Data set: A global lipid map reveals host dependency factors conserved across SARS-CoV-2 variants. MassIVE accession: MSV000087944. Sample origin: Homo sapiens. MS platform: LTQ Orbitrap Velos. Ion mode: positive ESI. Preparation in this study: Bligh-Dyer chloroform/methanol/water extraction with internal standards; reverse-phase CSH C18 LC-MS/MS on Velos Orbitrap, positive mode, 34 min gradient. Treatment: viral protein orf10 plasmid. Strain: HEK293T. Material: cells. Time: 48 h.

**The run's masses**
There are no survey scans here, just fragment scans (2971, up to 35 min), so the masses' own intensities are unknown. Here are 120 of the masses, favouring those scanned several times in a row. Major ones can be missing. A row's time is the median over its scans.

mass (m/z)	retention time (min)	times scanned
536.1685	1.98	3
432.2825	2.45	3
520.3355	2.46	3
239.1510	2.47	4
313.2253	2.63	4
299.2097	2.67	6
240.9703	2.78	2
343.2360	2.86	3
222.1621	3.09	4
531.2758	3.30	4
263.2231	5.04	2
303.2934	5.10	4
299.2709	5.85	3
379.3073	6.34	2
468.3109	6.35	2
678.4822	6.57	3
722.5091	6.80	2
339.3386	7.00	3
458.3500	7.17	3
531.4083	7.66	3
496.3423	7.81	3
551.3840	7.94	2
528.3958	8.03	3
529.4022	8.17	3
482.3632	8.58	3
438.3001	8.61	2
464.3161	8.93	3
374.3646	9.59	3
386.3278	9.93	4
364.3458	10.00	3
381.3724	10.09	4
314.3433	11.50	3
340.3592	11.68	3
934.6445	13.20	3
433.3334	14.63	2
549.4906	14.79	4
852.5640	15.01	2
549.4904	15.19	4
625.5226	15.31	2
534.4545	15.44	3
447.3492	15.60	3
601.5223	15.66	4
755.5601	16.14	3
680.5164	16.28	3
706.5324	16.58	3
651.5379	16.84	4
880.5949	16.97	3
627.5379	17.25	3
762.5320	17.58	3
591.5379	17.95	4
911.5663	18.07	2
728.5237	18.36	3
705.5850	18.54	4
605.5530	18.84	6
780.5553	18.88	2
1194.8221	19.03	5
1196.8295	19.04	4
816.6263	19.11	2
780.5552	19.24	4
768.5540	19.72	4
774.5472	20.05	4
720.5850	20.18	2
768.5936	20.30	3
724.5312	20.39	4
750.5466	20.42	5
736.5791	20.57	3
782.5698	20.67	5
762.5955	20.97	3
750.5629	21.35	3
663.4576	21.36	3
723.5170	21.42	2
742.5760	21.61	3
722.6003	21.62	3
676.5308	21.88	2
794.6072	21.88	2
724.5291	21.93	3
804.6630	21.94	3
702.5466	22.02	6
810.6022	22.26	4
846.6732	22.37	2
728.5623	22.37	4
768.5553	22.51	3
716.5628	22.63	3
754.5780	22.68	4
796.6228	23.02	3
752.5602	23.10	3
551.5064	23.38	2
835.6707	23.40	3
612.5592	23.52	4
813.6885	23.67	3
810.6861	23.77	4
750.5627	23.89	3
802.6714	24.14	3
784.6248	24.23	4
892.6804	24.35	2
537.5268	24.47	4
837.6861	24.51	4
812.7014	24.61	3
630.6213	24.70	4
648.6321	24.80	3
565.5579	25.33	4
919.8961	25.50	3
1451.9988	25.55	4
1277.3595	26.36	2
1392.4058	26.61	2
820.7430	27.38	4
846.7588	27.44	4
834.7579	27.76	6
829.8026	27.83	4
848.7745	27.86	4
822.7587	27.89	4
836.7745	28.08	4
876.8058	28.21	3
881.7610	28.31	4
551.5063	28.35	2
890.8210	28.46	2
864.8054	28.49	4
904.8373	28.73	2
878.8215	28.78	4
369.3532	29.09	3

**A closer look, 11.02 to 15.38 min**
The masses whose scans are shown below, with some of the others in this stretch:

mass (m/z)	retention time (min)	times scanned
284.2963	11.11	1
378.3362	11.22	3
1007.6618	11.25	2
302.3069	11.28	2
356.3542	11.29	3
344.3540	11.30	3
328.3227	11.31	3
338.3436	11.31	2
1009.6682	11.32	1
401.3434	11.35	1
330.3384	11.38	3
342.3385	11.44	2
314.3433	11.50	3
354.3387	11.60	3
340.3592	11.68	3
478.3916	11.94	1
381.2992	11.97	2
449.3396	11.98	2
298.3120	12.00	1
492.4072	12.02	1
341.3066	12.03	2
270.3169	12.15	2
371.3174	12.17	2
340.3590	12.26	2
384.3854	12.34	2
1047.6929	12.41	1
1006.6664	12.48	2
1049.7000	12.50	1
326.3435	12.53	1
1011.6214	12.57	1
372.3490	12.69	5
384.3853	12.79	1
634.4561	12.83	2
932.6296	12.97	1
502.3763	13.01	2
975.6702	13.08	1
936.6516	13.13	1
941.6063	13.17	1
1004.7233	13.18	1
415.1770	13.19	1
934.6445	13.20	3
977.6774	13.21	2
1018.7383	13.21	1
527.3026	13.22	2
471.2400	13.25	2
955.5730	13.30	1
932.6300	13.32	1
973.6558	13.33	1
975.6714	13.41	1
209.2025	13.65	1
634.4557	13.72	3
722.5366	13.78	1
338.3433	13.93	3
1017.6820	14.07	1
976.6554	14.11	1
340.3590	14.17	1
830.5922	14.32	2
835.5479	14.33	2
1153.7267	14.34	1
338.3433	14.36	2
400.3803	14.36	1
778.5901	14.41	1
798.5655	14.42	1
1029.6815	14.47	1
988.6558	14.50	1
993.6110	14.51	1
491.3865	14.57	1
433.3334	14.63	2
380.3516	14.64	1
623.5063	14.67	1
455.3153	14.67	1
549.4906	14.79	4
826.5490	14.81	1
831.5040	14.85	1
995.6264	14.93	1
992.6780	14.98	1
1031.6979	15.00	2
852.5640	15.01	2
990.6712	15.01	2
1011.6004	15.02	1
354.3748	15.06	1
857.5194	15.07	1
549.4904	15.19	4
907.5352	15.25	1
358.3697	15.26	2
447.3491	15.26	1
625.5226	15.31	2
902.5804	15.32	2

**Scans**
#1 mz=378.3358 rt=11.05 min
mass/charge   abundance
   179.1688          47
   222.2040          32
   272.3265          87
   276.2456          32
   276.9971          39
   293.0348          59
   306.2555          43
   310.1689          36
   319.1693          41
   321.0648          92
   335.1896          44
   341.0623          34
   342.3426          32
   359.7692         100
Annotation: Tentative composition C22H45NNaO2+. This ion alone may not settle the call. Some main peaks are unassigned, so the spectrum may be mixed.

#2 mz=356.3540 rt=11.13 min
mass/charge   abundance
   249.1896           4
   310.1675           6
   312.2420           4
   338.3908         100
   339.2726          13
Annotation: Composition C22H46NO2+; not identified further. Some main peaks are unassigned, so the spectrum may be mixed.

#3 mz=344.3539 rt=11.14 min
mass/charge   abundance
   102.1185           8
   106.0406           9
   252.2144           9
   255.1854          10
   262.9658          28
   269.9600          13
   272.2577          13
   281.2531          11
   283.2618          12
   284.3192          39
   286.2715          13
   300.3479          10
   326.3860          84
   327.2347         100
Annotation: Tentative composition C21H46NO2+. Some main peaks are unassigned, so the spectrum may be mixed.

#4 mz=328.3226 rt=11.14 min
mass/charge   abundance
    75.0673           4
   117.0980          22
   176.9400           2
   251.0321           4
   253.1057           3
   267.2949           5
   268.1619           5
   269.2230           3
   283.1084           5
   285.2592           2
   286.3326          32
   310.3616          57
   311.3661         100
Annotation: Composition C20H42NO2+; not identified further. Some main peaks are unassigned, so the spectrum may be mixed.

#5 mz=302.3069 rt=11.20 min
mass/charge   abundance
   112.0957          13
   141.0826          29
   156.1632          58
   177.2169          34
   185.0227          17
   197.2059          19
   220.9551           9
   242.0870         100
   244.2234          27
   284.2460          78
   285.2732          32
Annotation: Composition C18H40NO2+; not identified further. Some main peaks are unassigned, so the spectrum may be mixed.

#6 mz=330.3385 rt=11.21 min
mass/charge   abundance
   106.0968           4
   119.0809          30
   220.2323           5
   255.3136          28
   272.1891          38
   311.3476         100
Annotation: Tentative composition C20H44NO2+. Some main peaks are unassigned, so the spectrum may be mixed.

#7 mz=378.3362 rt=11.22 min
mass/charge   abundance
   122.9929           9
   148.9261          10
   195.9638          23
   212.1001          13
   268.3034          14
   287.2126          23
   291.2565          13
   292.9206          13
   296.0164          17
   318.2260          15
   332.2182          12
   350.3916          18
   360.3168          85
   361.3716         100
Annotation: Composition C22H45NNaO2+; not identified further. This ion alone may not settle the call. Some main peaks are unassigned, so the spectrum may be mixed.

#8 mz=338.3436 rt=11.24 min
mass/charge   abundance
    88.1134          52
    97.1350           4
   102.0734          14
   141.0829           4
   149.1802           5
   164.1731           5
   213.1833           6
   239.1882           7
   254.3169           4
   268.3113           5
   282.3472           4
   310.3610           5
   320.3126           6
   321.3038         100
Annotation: Tentative composition C22H44NO+.

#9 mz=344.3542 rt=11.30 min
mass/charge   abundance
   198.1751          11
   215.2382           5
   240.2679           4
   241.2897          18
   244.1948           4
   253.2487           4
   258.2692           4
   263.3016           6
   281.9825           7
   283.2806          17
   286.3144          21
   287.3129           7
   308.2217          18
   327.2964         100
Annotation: Tentative composition C21H46NO2+. Some main peaks are unassigned, so the spectrum may be mixed.

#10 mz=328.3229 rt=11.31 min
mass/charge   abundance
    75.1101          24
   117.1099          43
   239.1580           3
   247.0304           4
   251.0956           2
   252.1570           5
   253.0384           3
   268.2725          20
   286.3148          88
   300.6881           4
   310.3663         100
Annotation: Tentative composition C20H42NO2+. Some main peaks are unassigned, so the spectrum may be mixed.

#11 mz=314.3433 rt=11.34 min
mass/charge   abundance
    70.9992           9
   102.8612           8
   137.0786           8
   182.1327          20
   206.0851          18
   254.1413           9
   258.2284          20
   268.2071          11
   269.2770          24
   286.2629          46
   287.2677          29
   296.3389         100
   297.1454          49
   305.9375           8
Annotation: Tentative composition C20H44NO+. A better scan would help confirm this. Some main peaks are unassigned, so the spectrum may be mixed.

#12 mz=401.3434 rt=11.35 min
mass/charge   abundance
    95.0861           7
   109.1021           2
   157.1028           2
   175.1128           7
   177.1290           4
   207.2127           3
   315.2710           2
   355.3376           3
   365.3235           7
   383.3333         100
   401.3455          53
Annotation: C27H45O2+; most likely C27H44O2 as [M+H]+. No structure assigned. Confidence 0.99. Class: Steroids and steroid derivatives.
Chance of each structure for C27H44O2 [M+H]+:
  7-Oxocholesterol, CC(C)CCCC(C)C1CCC2C3C(=O)C=C4CC(O)CCC4(C)C3CCC12C (27%)
  5.alpha.Cholest-7-ene-3.beta.ol-6-one, CC(C)CCCC(C)C1CCC2C3=CC(=O)C4CC(O)CCC4(C)C3CCC21C (10%)
  alfacalcidol, C=C1C(=CC=C2CCCC3(C)C2CCC3C(C)CCCC(C)C)CC(O)CC1O (7%)
  7-Dehydrocholesterol 5,6-oxide, CC(C)CCCC(C)C1CCC2C3=CC4OC45CC(O)CCC5(C)C3CCC21C (6%)
  CC(C)CCCC(C)C1CCC2C3C(C=O)=C4CC(O)CCC4(C)C3CCC12C (4%)
  other (46%)
Peak assignments:
  401.3455 = C27H45O2+ precursor
  383.3333 = C27H43O+
  177.1290 = C12H17O+
  175.1128 = C12H15O+
  95.0861 = C7H11+

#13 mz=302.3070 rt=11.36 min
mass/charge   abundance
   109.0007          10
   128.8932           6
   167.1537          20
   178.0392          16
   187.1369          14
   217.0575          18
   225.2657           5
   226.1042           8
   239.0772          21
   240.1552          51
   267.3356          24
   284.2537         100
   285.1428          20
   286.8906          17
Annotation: Composition C18H40NO2+; not identified further. Some main peaks are unassigned, so the spectrum may be mixed.

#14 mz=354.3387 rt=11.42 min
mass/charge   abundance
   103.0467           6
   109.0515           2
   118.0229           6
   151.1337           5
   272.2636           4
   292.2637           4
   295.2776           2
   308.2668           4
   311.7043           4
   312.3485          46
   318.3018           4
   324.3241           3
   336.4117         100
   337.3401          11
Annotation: Tentative composition C22H44NO2+. A better scan would help confirm this. Some main peaks are unassigned, so the spectrum may be mixed.

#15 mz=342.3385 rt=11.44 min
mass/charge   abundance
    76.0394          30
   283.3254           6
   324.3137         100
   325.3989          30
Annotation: Tentative composition C21H44NO2+. Some main peaks are unassigned, so the spectrum may be mixed.

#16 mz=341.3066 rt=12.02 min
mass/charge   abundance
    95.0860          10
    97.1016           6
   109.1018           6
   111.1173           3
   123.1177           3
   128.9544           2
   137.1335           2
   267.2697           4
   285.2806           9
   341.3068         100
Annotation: Composition C21H41O3+; not identified further. Confidence 1.00. Class: Glycerolipids.
Peak assignments:
  341.3068 = C21H41O3+ precursor
  285.2806 = C18H37O2+
  267.2697 = C18H35O+
  137.1335 = C10H17+
  123.1177 = C9H15+
  111.1173 = C8H15+
  109.1018 = C8H13+
  97.1016 = C7H13+
  95.0860 = C7H11+

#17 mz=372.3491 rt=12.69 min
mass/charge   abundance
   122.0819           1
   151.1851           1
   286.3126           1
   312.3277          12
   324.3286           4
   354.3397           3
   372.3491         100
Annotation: Composition C22H46NO3+; not identified further. Confidence 1.00.
Chance of each structure for C22H45NO3 [M+H]+:
  N,N-bis(2-hydroxyethyl)octadec-9-en-1-amine oxide, CCCCCCCCC=CCCCCCCCC[N+]([O-])(CCO)CCO (24%)
  other (76%)
Peak assignments:
  372.3491 = C22H46NO3+ precursor
  354.3397 = C22H44NO2+
  324.3286 = C21H42NO+
  312.3277 = C20H42NO+
  286.3126 = C18H40NO+
  122.0819 = C4H12NO3+

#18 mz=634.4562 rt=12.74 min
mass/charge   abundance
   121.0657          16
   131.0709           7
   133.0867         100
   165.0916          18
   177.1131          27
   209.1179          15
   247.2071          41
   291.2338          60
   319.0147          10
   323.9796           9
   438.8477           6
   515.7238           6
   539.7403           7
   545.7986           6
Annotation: [M+NH4]+ of C33H60O10: Nonoxynol-9, CCCCCCCCCc1ccc(OCCOCCOCCOCCOCCOCCOCCOCCOCCO)cc1, or an isomer much like it. Confidence 0.96.
Chance of each structure for C33H60O10 [M+NH4]+:
  Nonoxynol-9, CCCCCCCCCc1ccc(OCCOCCOCCOCCOCCOCCOCCOCCOCCO)cc1 (32%)
  CCC(C)CC(C)(CC)c1ccc(OCCOCCOCCOCCOCCOCCOCCOCCOCCO)cc1 (6%)
  CCC(C)CCC(CC)c1ccc(OCCOCCOCCOCCOCCOCCOCCOCCOCCO)cc1 (5%)
  CCCCCCC(C)(C)c1ccc(OCCOCCOCCOCCOCCOCCOCCOCCOCCO)cc1 (4%)
  other (53%)
Peak assignments:
  291.2338 = C19H31O2+
  247.2071 = C17H27O+
  209.1179 = C12H17O3+
  177.1131 = C8H17O4+
  165.0916 = C10H13O2+
  133.0867 = C6H13O3+
  131.0709 = C6H11O3+
  121.0657 = C8H9O+

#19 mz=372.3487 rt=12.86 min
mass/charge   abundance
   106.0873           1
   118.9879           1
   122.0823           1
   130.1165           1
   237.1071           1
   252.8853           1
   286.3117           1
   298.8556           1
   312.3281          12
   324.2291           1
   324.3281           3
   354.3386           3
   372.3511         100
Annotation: Composition C22H46NO3+; not identified further. Confidence 1.00.
Chance of each structure for C22H45NO3 [M+H]+:
  N,N-bis(2-hydroxyethyl)octadec-9-en-1-amine oxide, CCCCCCCCC=CCCCCCCCC[N+]([O-])(CCO)CCO (24%)
  other (76%)
Peak assignments:
  372.3511 = C22H46NO3+ precursor
  354.3386 = C22H44NO2+
  324.3281 = C21H42NO+
  312.3281 = C20H42NO+
  286.3117 = C18H40NO+
  122.0823 = C4H12NO3+
  106.0873 = C4H12NO2+

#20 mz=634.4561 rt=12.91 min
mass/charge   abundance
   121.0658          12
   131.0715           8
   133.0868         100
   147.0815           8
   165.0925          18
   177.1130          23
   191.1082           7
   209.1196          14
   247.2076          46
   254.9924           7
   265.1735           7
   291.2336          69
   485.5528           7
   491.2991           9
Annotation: [M+NH4]+ of C33H60O10: Nonoxynol-9, CCCCCCCCCc1ccc(OCCOCCOCCOCCOCCOCCOCCOCCOCCO)cc1, or an isomer much like it. Confidence 0.97. Class: Phenol ethers.
Chance of each structure for C33H60O10 [M+NH4]+:
  Nonoxynol-9, CCCCCCCCCc1ccc(OCCOCCOCCOCCOCCOCCOCCOCCOCCO)cc1 (32%)
  CCC(C)CC(C)(CC)c1ccc(OCCOCCOCCOCCOCCOCCOCCOCCOCCO)cc1 (6%)
  CCC(C)CCC(CC)c1ccc(OCCOCCOCCOCCOCCOCCOCCOCCOCCO)cc1 (5%)
  CCCCCCC(C)(C)c1ccc(OCCOCCOCCOCCOCCOCCOCCOCCOCCO)cc1 (4%)
  other (53%)
Peak assignments:
  291.2336 = C19H31O2+
  247.2076 = C17H27O+
  191.1082 = C12H15O2+
  177.1130 = C8H17O4+
  165.0925 = C10H13O2+
  147.0815 = C10H11O+
  133.0868 = C6H13O3+
  131.0715 = C6H11O3+
  121.0658 = C8H9O+

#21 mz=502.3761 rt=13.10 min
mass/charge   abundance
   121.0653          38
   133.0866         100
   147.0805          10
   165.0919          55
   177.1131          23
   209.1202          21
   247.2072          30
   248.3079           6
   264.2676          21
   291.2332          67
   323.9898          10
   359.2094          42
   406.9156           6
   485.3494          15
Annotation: Composition C27H52NO7+; not identified further. Confidence 1.00. Class: Benzene and substituted derivatives.
Peak assignments:
  485.3494 = C27H49O7+
  359.2094 = C18H31O7+
  247.2072 = C17H27O+
  209.1202 = C15H15N+•
  165.0919 = C10H13O2+
  147.0805 = C10H11O+
  121.0653 = C8H9O+

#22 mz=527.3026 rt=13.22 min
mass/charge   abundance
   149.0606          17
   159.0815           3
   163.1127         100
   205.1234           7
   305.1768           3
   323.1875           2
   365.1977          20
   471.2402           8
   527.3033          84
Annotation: Tentative composition C31H43O7+. Confidence 0.90.
Peak assignments:
  527.3033 = C31H43O7+ precursor
  471.2402 = C27H35O7+
  365.1977 = C20H29O6+
  205.1234 = C13H17O2+
  163.1127 = C11H15O+
  149.0606 = C9H9O2+

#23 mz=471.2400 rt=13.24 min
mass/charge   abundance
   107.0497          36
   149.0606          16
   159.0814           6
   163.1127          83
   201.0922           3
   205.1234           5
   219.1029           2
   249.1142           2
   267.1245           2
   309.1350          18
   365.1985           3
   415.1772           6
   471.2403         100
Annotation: Composition C27H35O7+; not identified further. Confidence 0.97.
Peak assignments:
  471.2403 = C27H35O7+ precursor
  415.1772 = C23H27O7+
  309.1350 = C16H21O6+
  205.1234 = C13H17O2+
  163.1127 = C11H15O+
  159.0814 = C11H11O+
  149.0606 = C9H9O2+
  107.0497 = C7H7O+

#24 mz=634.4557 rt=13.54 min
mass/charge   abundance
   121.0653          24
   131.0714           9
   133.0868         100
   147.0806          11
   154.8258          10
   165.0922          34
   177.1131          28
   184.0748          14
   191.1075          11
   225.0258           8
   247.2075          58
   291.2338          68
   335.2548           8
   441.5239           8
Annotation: [M+NH4]+ of C33H60O10: Nonoxynol-9, CCCCCCCCCc1ccc(OCCOCCOCCOCCOCCOCCOCCOCCOCCO)cc1, or an isomer much like it. Confidence 0.96. Class: Phenol ethers.
Chance of each structure for C33H60O10 [M+NH4]+:
  Nonoxynol-9, CCCCCCCCCc1ccc(OCCOCCOCCOCCOCCOCCOCCOCCOCCO)cc1 (32%)
  CCC(C)CC(C)(CC)c1ccc(OCCOCCOCCOCCOCCOCCOCCOCCOCCO)cc1 (6%)
  CCC(C)CCC(CC)c1ccc(OCCOCCOCCOCCOCCOCCOCCOCCOCCO)cc1 (5%)
  CCCCCCC(C)(C)c1ccc(OCCOCCOCCOCCOCCOCCOCCOCCOCCO)cc1 (4%)
  other (53%)
Peak assignments:
  291.2338 = C19H31O2+
  247.2075 = C17H27O+
  225.0258 = C6H9O9+
  191.1075 = C12H15O2+
  177.1131 = C8H17O4+
  165.0922 = C10H13O2+
  147.0806 = C10H11O+
  133.0868 = C6H13O3+
  131.0714 = C6H11O3+
  121.0653 = C8H9O+

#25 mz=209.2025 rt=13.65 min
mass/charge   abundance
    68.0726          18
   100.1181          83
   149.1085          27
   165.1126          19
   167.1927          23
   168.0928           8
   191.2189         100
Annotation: Composition C13H25N2+; not identified further. A better scan would help confirm this. Some main peaks are unassigned, so the spectrum may be mixed.

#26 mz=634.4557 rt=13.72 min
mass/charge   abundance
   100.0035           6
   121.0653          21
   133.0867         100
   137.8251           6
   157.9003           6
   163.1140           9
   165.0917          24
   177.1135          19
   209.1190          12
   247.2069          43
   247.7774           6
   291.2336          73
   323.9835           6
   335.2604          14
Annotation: [M+NH4]+ of C33H60O10: Nonoxynol-9, CCCCCCCCCc1ccc(OCCOCCOCCOCCOCCOCCOCCOCCOCCO)cc1, or an isomer much like it. Confidence 0.97.
Chance of each structure for C33H60O10 [M+NH4]+:
  Nonoxynol-9, CCCCCCCCCc1ccc(OCCOCCOCCOCCOCCOCCOCCOCCOCCO)cc1 (32%)
  CCC(C)CC(C)(CC)c1ccc(OCCOCCOCCOCCOCCOCCOCCOCCOCCO)cc1 (6%)
  CCC(C)CCC(CC)c1ccc(OCCOCCOCCOCCOCCOCCOCCOCCOCCO)cc1 (5%)
  CCCCCCC(C)(C)c1ccc(OCCOCCOCCOCCOCCOCCOCCOCCOCCO)cc1 (4%)
  other (53%)
Peak assignments:
  335.2604 = C21H35O3+
  291.2336 = C19H31O2+
  247.2069 = C17H27O+
  209.1190 = C12H17O3+
  177.1135 = C8H17O4+
  165.0917 = C10H13O2+
  133.0867 = C6H13O3+
  121.0653 = C8H9O+

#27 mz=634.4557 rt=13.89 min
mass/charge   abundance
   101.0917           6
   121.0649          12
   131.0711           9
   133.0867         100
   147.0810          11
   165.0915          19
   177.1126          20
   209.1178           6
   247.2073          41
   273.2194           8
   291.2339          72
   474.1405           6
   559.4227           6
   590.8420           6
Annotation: [M+NH4]+ of C33H60O10: Nonoxynol-9, CCCCCCCCCc1ccc(OCCOCCOCCOCCOCCOCCOCCOCCOCCO)cc1, or an isomer much like it. Confidence 0.97. Class: Phenol ethers.
Chance of each structure for C33H60O10 [M+NH4]+:
  Nonoxynol-9, CCCCCCCCCc1ccc(OCCOCCOCCOCCOCCOCCOCCOCCOCCO)cc1 (32%)
  CCC(C)CC(C)(CC)c1ccc(OCCOCCOCCOCCOCCOCCOCCOCCOCCO)cc1 (6%)
  CCC(C)CCC(CC)c1ccc(OCCOCCOCCOCCOCCOCCOCCOCCOCCO)cc1 (5%)
  CCCCCCC(C)(C)c1ccc(OCCOCCOCCOCCOCCOCCOCCOCCOCCO)cc1 (4%)
  other (53%)
Peak assignments:
  559.4227 = C31H59O8+
  291.2339 = C19H31O2+
  247.2073 = C17H27O+
  209.1178 = C12H17O3+
  177.1126 = C8H17O4+
  165.0915 = C10H13O2+
  147.0810 = C10H11O+
  133.0867 = C6H13O3+
  131.0711 = C6H11O3+
  121.0649 = C8H9O+

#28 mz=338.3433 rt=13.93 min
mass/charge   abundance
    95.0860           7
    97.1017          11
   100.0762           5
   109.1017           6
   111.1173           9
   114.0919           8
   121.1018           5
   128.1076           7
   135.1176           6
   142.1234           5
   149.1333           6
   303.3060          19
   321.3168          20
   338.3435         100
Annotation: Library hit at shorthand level: FA 22:1 amide | C22H43NO | [M+H]+.
Peak assignments:
  338.3435 = C22H44NO+ precursor
  321.3168 = C22H41O+
  303.3060 = C22H39+
  149.1333 = C11H17+
  142.1234 = C8H16NO+
  135.1176 = C10H15+
  128.1076 = C7H14NO+
  121.1018 = C9H13+
  114.0919 = C6H12NO+
  111.1173 = C8H15+
  109.1017 = C8H13+
  97.1017 = C7H13+

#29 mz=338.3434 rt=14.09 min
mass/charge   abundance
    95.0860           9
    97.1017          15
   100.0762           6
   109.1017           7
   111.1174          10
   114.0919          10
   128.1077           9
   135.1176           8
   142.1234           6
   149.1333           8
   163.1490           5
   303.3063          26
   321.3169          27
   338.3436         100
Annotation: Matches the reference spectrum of FA 22:1 amide: C22H43NO, ion [M+H]+.
Peak assignments:
  338.3436 = C22H44NO+ precursor
  321.3169 = C22H41O+
  303.3063 = C22H39+
  163.1490 = C12H19+
  149.1333 = C11H17+
  142.1234 = C8H16NO+
  135.1176 = C10H15+
  128.1077 = C7H14NO+
  114.0919 = C6H12NO+
  111.1174 = C8H15+
  109.1017 = C8H13+
  97.1017 = C7H13+

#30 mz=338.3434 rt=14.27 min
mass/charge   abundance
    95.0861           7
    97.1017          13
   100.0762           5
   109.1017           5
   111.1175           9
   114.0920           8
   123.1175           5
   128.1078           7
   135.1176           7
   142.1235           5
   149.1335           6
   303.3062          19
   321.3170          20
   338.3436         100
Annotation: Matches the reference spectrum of FA 22:1 amide: C22H43NO, ion [M+H]+.
Peak assignments:
  338.3436 = C22H44NO+ precursor
  321.3170 = C22H41O+
  303.3062 = C22H39+
  149.1335 = C11H17+
  142.1235 = C8H16NO+
  135.1176 = C10H15+
  128.1078 = C7H14NO+
  123.1175 = C9H15+
  114.0920 = C6H12NO+
  111.1175 = C8H15+
  109.1017 = C8H13+
  100.0762 = C5H10NO+
  97.1017 = C7H13+
  95.0861 = C7H11+

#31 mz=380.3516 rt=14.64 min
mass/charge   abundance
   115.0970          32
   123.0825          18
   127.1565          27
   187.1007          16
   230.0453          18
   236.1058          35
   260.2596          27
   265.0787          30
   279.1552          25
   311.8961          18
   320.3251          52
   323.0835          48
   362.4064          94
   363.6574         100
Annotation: Tentative composition C22H47NNaO2+. This ion alone may not settle the call. Some main peaks are unassigned, so the spectrum may be mixed.

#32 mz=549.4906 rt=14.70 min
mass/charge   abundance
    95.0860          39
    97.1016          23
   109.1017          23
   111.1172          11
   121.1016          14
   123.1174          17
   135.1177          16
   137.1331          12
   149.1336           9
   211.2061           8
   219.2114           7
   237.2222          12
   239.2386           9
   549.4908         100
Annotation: Composition C35H65O4+; not identified further. Confidence 0.99.
Peak assignments:
  549.4908 = C35H65O4+ precursor
  239.2386 = C16H31O+
  237.2222 = C16H29O+
  219.2114 = C16H27+
  211.2061 = C14H27O+
  149.1336 = C11H17+
  137.1331 = C10H17+
  135.1177 = C10H15+
  123.1174 = C9H15+
  121.1016 = C9H13+
  111.1172 = C8H15+
  109.1017 = C8H13+
  97.1016 = C7H13+
  95.0860 = C7H11+

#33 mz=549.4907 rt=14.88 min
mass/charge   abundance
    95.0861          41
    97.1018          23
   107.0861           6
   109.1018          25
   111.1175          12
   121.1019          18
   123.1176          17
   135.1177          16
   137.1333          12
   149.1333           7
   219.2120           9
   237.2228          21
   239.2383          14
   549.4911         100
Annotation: C35H65O4+; most likely C35H66O5 as [M+H-H2O]+. No structure assigned. Confidence 0.92.
Peak assignments:
  549.4911 = C35H65O4+ precursor
  239.2383 = C16H31O+
  237.2228 = C16H29O+
  219.2120 = C16H27+
  149.1333 = C11H17+
  137.1333 = C10H17+
  135.1177 = C10H15+
  123.1176 = C9H15+
  121.1019 = C9H13+
  111.1175 = C8H15+
  109.1018 = C8H13+
  107.0861 = C8H11+
  97.1018 = C7H13+
  95.0861 = C7H11+

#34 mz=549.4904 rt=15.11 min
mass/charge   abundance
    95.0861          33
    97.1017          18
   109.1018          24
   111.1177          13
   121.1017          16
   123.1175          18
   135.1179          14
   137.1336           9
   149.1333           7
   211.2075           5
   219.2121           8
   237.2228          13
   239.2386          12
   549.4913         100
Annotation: C35H65O4+; most likely C35H66O5 as [M+H-H2O]+. No structure assigned. Confidence 0.91.
Peak assignments:
  549.4913 = C35H65O4+ precursor
  239.2386 = C16H31O+
  237.2228 = C16H29O+
  219.2121 = C16H27+
  211.2075 = C14H27O+
  149.1333 = C11H17+
  137.1336 = C10H17+
  135.1179 = C10H15+
  123.1175 = C9H15+
  121.1017 = C9H13+
  111.1177 = C8H15+
  109.1018 = C8H13+
  97.1017 = C7H13+
  95.0861 = C7H11+

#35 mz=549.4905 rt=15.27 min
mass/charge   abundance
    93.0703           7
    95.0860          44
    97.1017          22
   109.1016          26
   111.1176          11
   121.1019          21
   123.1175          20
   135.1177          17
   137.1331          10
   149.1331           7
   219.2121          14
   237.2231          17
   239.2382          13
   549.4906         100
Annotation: Composition C35H65O4+; not identified further. Confidence 0.99.
Peak assignments:
  549.4906 = C35H65O4+ precursor
  239.2382 = C16H31O+
  237.2231 = C16H29O+
  219.2121 = C16H27+
  149.1331 = C11H17+
  137.1331 = C10H17+
  135.1177 = C10H15+
  123.1175 = C9H15+
  121.1019 = C9H13+
  111.1176 = C8H15+
  109.1016 = C8H13+
  97.1017 = C7H13+
  95.0860 = C7H11+
  93.0703 = C7H9+

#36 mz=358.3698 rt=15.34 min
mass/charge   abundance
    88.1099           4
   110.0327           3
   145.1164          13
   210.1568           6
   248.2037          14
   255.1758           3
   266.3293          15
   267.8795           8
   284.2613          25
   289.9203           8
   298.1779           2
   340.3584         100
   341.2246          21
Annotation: Composition C22H48NO2+; not identified further. Confidence 0.97.
Peak assignments:
  340.3584 = C22H46NO+

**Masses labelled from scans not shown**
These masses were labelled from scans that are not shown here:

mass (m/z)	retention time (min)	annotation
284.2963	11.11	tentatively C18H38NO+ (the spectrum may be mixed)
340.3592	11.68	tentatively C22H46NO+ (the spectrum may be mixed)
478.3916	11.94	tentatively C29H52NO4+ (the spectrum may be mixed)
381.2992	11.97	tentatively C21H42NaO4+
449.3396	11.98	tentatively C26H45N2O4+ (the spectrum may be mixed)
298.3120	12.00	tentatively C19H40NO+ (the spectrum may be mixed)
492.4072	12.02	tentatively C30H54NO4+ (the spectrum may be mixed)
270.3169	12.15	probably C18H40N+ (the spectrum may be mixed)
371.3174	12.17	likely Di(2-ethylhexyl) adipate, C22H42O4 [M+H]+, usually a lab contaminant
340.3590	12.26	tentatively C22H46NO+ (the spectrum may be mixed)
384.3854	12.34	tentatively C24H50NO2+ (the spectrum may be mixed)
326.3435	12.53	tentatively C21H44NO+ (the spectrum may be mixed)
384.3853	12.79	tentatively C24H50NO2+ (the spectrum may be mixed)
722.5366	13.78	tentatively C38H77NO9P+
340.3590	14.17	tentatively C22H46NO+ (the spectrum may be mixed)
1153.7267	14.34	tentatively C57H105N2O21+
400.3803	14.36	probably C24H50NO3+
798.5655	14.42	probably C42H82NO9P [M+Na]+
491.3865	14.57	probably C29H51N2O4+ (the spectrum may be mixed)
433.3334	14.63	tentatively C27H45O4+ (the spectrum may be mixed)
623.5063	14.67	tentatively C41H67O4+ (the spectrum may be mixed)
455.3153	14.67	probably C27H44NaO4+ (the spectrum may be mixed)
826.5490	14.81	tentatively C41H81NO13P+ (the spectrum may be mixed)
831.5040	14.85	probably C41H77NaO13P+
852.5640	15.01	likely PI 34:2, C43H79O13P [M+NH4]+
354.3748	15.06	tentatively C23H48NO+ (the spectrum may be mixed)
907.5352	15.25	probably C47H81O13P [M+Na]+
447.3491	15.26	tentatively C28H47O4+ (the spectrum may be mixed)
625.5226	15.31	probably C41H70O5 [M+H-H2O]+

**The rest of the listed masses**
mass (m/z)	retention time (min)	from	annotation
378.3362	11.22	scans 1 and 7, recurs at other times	tentatively C22H45NNaO2+ (the spectrum may be mixed) (perhaps background, or a peak's tail)
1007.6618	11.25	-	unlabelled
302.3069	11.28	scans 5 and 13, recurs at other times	probably C18H40NO2+ (the spectrum may be mixed) (perhaps background, or a peak's tail)
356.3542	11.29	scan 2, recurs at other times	probably C22H46NO2+ (the spectrum may be mixed) (perhaps background, or a peak's tail)
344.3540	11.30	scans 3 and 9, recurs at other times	tentatively C21H46NO2+ (the spectrum may be mixed) (perhaps background, or a peak's tail)
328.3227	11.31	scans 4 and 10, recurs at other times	probably C20H42NO2+ (the spectrum may be mixed) (perhaps background, or a peak's tail)
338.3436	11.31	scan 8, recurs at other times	tentatively C22H44NO+ (perhaps background, or a peak's tail)
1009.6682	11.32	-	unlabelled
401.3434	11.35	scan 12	probably C27H44O2 [M+H]+
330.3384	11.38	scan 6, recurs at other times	tentatively C20H44NO2+ (the spectrum may be mixed) (perhaps background, or a peak's tail)
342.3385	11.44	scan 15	tentatively C21H44NO2+ (the spectrum may be mixed)
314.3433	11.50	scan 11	tentatively C20H44NO+ (the spectrum may be mixed)
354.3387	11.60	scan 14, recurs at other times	tentatively C22H44NO2+ (the spectrum may be mixed) (perhaps background, or a peak's tail)
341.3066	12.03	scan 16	C21H41O3+
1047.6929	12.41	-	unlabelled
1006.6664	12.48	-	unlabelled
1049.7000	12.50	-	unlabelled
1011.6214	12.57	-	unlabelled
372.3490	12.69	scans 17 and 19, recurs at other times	C22H46NO3+ (perhaps background, or a peak's tail)
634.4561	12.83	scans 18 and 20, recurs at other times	Nonoxynol-9 or an isomer, C33H60O10 [M+NH4]+, usually a lab contaminant (perhaps background, or a peak's tail)
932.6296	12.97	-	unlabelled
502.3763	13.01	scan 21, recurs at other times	C27H52NO7+ (perhaps background, or a peak's tail)
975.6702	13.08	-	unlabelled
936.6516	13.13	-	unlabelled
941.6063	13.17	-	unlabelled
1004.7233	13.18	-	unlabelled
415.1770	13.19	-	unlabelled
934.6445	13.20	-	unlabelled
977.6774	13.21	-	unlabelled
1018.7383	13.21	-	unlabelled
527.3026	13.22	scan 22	tentatively C31H43O7+
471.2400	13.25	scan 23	C27H35O7+
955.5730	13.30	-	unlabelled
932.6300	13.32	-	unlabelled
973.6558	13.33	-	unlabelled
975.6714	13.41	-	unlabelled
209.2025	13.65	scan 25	probably C13H25N2+ (the spectrum may be mixed)
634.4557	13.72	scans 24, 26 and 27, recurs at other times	Nonoxynol-9 or an isomer, C33H60O10 [M+NH4]+, usually a lab contaminant (perhaps background, or a peak's tail)
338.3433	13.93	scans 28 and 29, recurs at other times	putatively FA 22:1 amide, C22H43NO [M+H]+, usually a lab contaminant (perhaps background, or a peak's tail)
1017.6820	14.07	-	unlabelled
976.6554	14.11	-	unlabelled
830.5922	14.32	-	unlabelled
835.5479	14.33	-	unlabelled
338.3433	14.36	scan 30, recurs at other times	putatively FA 22:1 amide, C22H43NO [M+H]+, usually a lab contaminant (perhaps background, or a peak's tail)
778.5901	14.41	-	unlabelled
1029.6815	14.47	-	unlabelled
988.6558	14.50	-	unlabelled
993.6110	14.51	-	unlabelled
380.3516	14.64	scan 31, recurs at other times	tentatively C22H47NNaO2+ (the spectrum may be mixed) (perhaps background, or a peak's tail)
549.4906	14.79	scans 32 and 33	probably C35H66O5 [M+H-H2O]+
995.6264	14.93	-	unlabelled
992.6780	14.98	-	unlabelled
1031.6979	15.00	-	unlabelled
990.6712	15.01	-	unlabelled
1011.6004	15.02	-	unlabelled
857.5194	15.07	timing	probably [M+Na]+ of the molecule that gives 852.5640 (likely PI 34:2)
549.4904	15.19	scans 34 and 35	probably C35H66O5 [M+H-H2O]+
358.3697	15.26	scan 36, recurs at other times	C22H48NO2+ (perhaps background, or a peak's tail)
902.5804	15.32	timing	probably [M+NH4]+ of the molecule that gives 907.5352 (C47H81O13P)

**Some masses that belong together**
- At 15.01 min, 2 masses probably come from one molecule, likely PI 34:2 (C43H79O13P): 852.5640 [M+NH4]+ and 857.5194 [M+Na]+.
- At 15.25 min, 2 masses probably come from one molecule, C47H81O13P: 907.5352 [M+Na]+ and 902.5804 [M+NH4]+.